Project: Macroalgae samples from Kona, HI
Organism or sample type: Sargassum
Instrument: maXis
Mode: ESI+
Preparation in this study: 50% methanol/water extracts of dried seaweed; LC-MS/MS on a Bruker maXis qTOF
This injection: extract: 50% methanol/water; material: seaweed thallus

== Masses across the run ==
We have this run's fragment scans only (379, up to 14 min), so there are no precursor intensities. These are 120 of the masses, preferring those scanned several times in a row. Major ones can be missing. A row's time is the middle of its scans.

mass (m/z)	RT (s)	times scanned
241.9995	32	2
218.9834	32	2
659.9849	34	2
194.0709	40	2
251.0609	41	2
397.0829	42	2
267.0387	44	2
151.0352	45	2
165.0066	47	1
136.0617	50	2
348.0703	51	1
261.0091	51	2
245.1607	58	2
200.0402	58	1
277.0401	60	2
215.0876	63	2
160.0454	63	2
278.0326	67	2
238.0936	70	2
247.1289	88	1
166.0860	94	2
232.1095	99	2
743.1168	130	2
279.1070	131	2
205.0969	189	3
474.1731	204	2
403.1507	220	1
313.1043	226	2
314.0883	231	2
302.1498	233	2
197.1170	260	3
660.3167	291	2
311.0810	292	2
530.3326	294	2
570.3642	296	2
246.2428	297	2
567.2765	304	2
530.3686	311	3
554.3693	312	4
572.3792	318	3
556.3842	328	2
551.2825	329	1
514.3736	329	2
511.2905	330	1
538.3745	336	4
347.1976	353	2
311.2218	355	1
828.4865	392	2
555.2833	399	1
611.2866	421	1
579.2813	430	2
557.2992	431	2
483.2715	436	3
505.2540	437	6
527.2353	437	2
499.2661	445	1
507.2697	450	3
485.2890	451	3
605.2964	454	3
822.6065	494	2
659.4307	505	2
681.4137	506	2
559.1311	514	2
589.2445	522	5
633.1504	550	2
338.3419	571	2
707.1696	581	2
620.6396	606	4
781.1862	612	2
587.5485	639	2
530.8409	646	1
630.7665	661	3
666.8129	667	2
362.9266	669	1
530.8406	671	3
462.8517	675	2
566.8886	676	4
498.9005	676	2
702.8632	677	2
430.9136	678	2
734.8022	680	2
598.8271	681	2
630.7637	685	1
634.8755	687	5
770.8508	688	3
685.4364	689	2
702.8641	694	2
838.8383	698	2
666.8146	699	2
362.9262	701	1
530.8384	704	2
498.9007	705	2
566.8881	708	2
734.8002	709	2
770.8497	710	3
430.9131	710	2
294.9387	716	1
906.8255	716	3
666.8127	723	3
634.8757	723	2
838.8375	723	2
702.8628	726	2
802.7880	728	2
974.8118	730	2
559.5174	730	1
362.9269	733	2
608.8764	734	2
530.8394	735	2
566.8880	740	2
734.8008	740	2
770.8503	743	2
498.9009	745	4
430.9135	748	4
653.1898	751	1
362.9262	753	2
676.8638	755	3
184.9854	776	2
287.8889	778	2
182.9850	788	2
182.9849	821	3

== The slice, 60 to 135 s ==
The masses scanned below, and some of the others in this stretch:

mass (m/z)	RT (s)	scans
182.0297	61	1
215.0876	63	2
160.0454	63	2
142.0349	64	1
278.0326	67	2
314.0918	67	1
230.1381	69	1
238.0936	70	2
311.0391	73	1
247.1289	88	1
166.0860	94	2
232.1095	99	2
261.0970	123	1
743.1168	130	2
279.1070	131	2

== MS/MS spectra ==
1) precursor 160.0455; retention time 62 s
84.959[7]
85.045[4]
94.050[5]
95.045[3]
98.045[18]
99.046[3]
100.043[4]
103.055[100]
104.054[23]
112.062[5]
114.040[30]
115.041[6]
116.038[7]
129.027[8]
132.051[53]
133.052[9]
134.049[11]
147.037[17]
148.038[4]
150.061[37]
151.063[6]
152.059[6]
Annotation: Losses from the precursor: CO to 132.051, CH2O2 to 114.040.

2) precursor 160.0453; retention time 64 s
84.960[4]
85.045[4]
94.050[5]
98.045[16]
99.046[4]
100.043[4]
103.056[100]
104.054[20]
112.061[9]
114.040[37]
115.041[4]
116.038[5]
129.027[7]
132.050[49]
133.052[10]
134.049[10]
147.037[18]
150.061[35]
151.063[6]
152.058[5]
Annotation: Losses from the precursor: CO to 132.050, CH2O2 to 114.040.

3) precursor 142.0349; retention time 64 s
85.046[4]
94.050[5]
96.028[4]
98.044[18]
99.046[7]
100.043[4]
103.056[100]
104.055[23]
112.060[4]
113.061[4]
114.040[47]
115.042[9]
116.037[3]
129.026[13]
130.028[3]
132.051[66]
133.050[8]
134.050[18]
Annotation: Losses from the precursor: CO to 114.040, CO2 to 98.044.

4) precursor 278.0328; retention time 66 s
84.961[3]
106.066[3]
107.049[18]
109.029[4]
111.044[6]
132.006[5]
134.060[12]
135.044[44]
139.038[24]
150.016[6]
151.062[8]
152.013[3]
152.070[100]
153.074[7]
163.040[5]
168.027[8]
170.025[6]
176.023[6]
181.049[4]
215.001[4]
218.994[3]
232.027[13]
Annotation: C9H12NO7S+; most likely C9H11NO7S as [M+H]+. No structure assigned. Confidence 0.97. Likely class: Carboxylic acids and derivatives.
Assigned peaks:
232.027 C8H10NO5S+ (loss of CH2O2)
215.001 C8H7O5S+ (loss of CH5NO2)
152.070 C8H10NO2+ (loss of CH2O5S)
139.038 C7H7O3+ (loss of C2H5NO4S)
135.044 C8H7O2+ (loss of CH5NO5S)
134.060 C8H8NO+ (loss of CH4O6S)
111.044 C6H7O2+ (loss of C3H5NO5S)
109.029 C6H5O2+ (loss of C3H7NO5S)
107.049 C7H7O+ (loss of C2H5NO6S)
Structure candidates for C9H11NO7S [M+H]+, most likely first:
DOPA sulfate, NC(Cc1ccc(O)c(OS(=O)(=O)O)c1)C(=O)O (50%)
not listed (50%)

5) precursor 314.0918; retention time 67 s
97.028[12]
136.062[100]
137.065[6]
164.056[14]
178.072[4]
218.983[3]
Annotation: C11H15N5O4S, seen as [M+H]+. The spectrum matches 5'-Deoxy-5'-(methylsulfinyl)adenosine, CS(=O)CC1OC(n2cnc3c(N)ncnc32)C(O)C1O (MSI level 2). Class: Nucleosides, nucleotides, and analogues / 5'-deoxyribonucleosides.
Assigned peaks:
178.072 C7H8N5O+ (loss of C4H8O3S)
164.056 C6H6N5O+ (loss of C5H10O3S)
136.062 C5H6N5+ protonated adenine
97.028 C5H5O2+

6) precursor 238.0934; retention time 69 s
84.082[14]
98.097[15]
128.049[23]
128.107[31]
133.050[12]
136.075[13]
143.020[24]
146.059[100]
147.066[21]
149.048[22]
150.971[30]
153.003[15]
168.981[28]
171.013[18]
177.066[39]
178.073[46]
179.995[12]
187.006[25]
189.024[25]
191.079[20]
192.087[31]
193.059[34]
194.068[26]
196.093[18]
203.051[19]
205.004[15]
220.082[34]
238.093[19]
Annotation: C9H12N5O3+; most likely C9H11N5O3 as [M+H]+. No structure assigned. Confidence 0.71. Likely class: Pteridines and derivatives.
Assigned peaks:
238.093 C9H12N5O3+ (precursor)
220.082 C9H10N5O2+ (loss of H2O)
194.068 C7H8N5O2+ (loss of C2H4O)
193.059 C7H7N5O2+•
192.087 C8H10N5O+ (loss of CH2O2)
191.079 C8H9N5O+•
178.073 C7H8N5O+ (loss of C2H4O2)
147.066 C7H7N4+ (loss of C2H5NO3)
146.059 C7H6N4+•
133.050 C6H5N4+ (loss of C3H7NO3)
98.097 C6H12N+ (loss of C3N4O3)
Structure candidates for C9H11N5O3 [M+H]+, most likely first:
Primapterin, CC(O)C(O)c1cnc2c(=O)[nH]c(N)nc2n1 (10%)
Biopterin, CC(O)C(O)c1cnc2[nH]c(=N)nc(O)c2n1 (8%)
not listed (82%)

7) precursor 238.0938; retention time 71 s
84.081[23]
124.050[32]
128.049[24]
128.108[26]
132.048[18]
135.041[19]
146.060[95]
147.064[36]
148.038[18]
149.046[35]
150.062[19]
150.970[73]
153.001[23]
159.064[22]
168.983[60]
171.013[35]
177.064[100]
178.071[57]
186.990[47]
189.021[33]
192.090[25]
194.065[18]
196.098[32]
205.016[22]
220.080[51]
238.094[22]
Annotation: C9H12N5O3+; most likely C9H11N5O3 as [M+H]+. No structure assigned.

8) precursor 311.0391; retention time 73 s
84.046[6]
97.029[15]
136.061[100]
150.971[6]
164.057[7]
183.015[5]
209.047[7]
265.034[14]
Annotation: Losses from the precursor: CH2O2 to 265.034. Small ions: 164.057 C6H6N5O+. Ranked ion formulas (unconfirmed): C9H12KN4O6+ 0.10.

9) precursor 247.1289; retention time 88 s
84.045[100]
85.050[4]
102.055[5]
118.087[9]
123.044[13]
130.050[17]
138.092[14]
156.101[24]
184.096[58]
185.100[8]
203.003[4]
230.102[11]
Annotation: [M+H]+ of C10H18N2O5; best candidate, uncertain: gamma-glutamylvaline, CC(C)C(NC(=O)CCC(N)C(=O)O)C(=O)O. Confidence 0.54. Likely class: Carboxylic acids and derivatives.
Assigned peaks:
230.102 C10H16NO5+ (loss of NH3)
184.096 C9H14NO3+ (loss of CH5NO2)
156.101 C8H14NO2+ (loss of C2H5NO3)
138.092 C8H12NO+ (loss of C2H7NO4)
130.050 C5H8NO3+ (loss of C5H11NO2)
123.044 C7H7O2+
118.087 C5H12NO2+ (loss of C5H7NO3)
102.055 C4H8NO2+ (loss of C6H11NO3)
84.045 C4H6NO+ (loss of C6H13NO4)
Structure candidates for C10H18N2O5 [M+H]+, most likely first:
gamma-glutamylvaline, CC(C)C(NC(=O)CCC(N)C(=O)O)C(=O)O (54%)
2-amino-5-[[(1S)-1-carboxybutyl]amino]-5-oxopentanoic acid, CCCC(NC(=O)CCC(N)C(=O)O)C(=O)O (4%)
H-glu-val-oh, CC(C)C(NC(=O)C(N)CCC(=O)O)C(=O)O (3%)
not listed (39%)

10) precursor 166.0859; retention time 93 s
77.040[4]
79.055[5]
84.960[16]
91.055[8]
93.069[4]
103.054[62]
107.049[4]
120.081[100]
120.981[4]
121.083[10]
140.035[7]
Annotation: Neutral formula C9H11NO2 ([M+H]+); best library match Phenylalanine, SMILES NC(Cc1ccccc1)C(=O)O. Regioisomers cannot be ruled out by MS2. Belongs to Carboxylic acids and derivatives.
Assigned peaks:
120.081 C8H10N+ phenylalanine immonium
107.049 C7H7O+ (loss of C2H5NO)
103.054 C8H7+ (loss of CH5NO2)
93.069 C7H9+ (piece *Cc1ccccc1)
91.055 C7H7+ benzyl/tropylium
79.055 C6H7+ (piece *c1ccccc1)

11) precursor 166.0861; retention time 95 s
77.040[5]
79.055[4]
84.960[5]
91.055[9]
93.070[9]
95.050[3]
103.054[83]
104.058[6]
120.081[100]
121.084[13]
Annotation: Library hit: Phenylalanine; C9H11NO2; [M+H]+; NC(Cc1ccccc1)C(=O)O. A positional isomer or stereoisomer could give the same spectrum. (Carboxylic acids and derivatives).
Assigned peaks:
120.081 C8H10N+ phenylalanine immonium
103.054 C8H7+ (loss of CH5NO2)
93.070 C7H9+ (piece *Cc1ccccc1)
91.055 C7H7+ benzyl/tropylium
79.055 C6H7+ (piece *c1ccccc1)

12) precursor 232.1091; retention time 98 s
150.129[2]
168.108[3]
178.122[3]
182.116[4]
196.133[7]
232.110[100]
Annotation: Ion formula probably C11H19ClNO2+. This scan alone may not settle the call. Confidence 0.70.
Assigned peaks:
232.110 C11H19ClNO2+ (precursor)
196.133 C11H18NO2+ (loss of HCl)
178.122 C11H16NO+
Structure candidates for C11H18ClNO2 [M+H]+, most likely first:
CC1CCC(Cl)C2CC(C(=O)O)CNC12 (7%)
5-chloro-4-hexyl-6,7-dihydro-5H-1,3-oxazepin-2-one, CCCCCCC1=NC(=O)OCCC1Cl (4%)
3-(3-azabicyclo[3.3.1]nonan-3-yl)-2-chloropropanoic acid, O=C(O)C(Cl)CN1CC2CCCC(C2)C1 (3%)
not listed (86%)

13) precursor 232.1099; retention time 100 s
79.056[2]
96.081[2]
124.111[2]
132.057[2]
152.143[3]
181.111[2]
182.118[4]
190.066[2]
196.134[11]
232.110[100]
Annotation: Ion formula probably C11H19ClNO2+. Confidence 0.72.
Assigned peaks:
232.110 C11H19ClNO2+ (precursor)
196.134 C11H18NO2+ (loss of HCl)
182.118 C10H16NO2+ (loss of CH3Cl)
152.143 C10H18N+ (loss of CHClO2)
132.057 C6H11ClN+ (loss of C5H8O2)
96.081 C6H10N+ (loss of C5H9ClO2)
Structure candidates for C11H18ClNO2 [M+H]+, most likely first:
CC1CCC(Cl)C2CC(C(=O)O)CNC12 (11%)
5-chloro-4-hexyl-6,7-dihydro-5H-1,3-oxazepin-2-one, CCCCCCC1=NC(=O)OCCC1Cl (6%)
3-(3-azabicyclo[3.3.1]nonan-3-yl)-2-chloropropanoic acid, O=C(O)C(Cl)CN1CC2CCCC(C2)C1 (4%)
not listed (79%)

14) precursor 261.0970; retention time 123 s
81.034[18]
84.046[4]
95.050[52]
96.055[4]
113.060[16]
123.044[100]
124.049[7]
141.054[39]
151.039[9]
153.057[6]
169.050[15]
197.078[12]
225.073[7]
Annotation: C11H17O7+; most likely C11H16O7 as [M+H]+. No structure assigned. Confidence 0.75.
Assigned peaks:
169.050 C8H9O4+ (loss of C3H8O3)
151.039 C8H7O3+
141.054 C7H9O3+ (loss of C4H8O4)
123.044 C7H7O2+ (loss of C4H10O5)
113.060 C6H9O2+ (loss of C5H8O5)
95.050 C6H7O+ (loss of C5H10O6)
81.034 C5H5O+ (loss of C6H12O6)

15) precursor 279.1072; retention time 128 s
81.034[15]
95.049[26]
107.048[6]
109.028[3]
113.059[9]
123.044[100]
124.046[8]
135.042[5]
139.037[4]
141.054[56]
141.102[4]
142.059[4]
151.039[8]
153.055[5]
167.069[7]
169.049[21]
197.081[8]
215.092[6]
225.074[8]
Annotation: C11H19O8+; most likely C11H18O8 as [M+H]+. No structure assigned. Confidence 0.90.
Assigned peaks:
197.081 C10H13O4+
169.049 C8H9O4+
153.055 C8H9O3+
151.039 C8H7O3+
141.054 C7H9O3+ (loss of C4H10O5)
123.044 C7H7O2+
113.059 C6H9O2+ (loss of C5H10O6)
107.048 C7H7O+
95.049 C6H7O+ (loss of C5H12O7)
81.034 C5H5O+ (loss of C6H14O7)

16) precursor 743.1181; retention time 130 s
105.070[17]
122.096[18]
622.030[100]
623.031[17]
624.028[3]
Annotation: Small ions: 122.096 C8H12N+, 105.070 C8H9+.

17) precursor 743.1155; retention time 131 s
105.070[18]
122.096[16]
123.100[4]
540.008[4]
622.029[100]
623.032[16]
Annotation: Small ions: 122.096 C8H12N+, 105.070 C8H9+.

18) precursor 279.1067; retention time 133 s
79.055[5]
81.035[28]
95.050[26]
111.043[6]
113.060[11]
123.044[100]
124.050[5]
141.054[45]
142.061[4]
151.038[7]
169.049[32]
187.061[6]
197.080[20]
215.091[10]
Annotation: C11H19O8+; most likely C11H18O8 as [M+H]+. No structure assigned. Confidence 0.90.
Assigned peaks:
215.091 C10H15O5+ (loss of CH2O2 + H2O)
197.080 C10H13O4+
187.061 C8H11O5+ (loss of C3H8O3)
169.049 C8H9O4+
151.038 C8H7O3+
141.054 C7H9O3+ (loss of C4H10O5)
123.044 C7H7O2+
113.060 C6H9O2+ (loss of C5H10O6)
95.050 C6H7O+ (loss of C5H12O7)

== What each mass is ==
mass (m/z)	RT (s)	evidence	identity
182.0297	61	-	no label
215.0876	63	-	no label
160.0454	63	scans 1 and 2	no label
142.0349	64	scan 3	no label
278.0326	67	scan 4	probably C9H11NO7S [M+H]+
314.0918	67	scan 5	putatively 5'-Deoxy-5'-(methylsulfinyl)adenosine, C11H15N5O4S [M+H]+
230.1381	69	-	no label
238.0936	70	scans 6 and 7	probably C9H11N5O3 [M+H]+
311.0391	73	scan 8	no label
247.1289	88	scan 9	tentatively gamma-glutamylvaline, C10H18N2O5 [M+H]+
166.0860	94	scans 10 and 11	putatively Phenylalanine, C9H11NO2 [M+H]+
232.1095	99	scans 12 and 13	tentatively C11H19ClNO2+
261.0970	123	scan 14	probably C11H16O7 [M+H]+
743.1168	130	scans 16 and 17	no label
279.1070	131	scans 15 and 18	probably C11H18O8 [M+H]+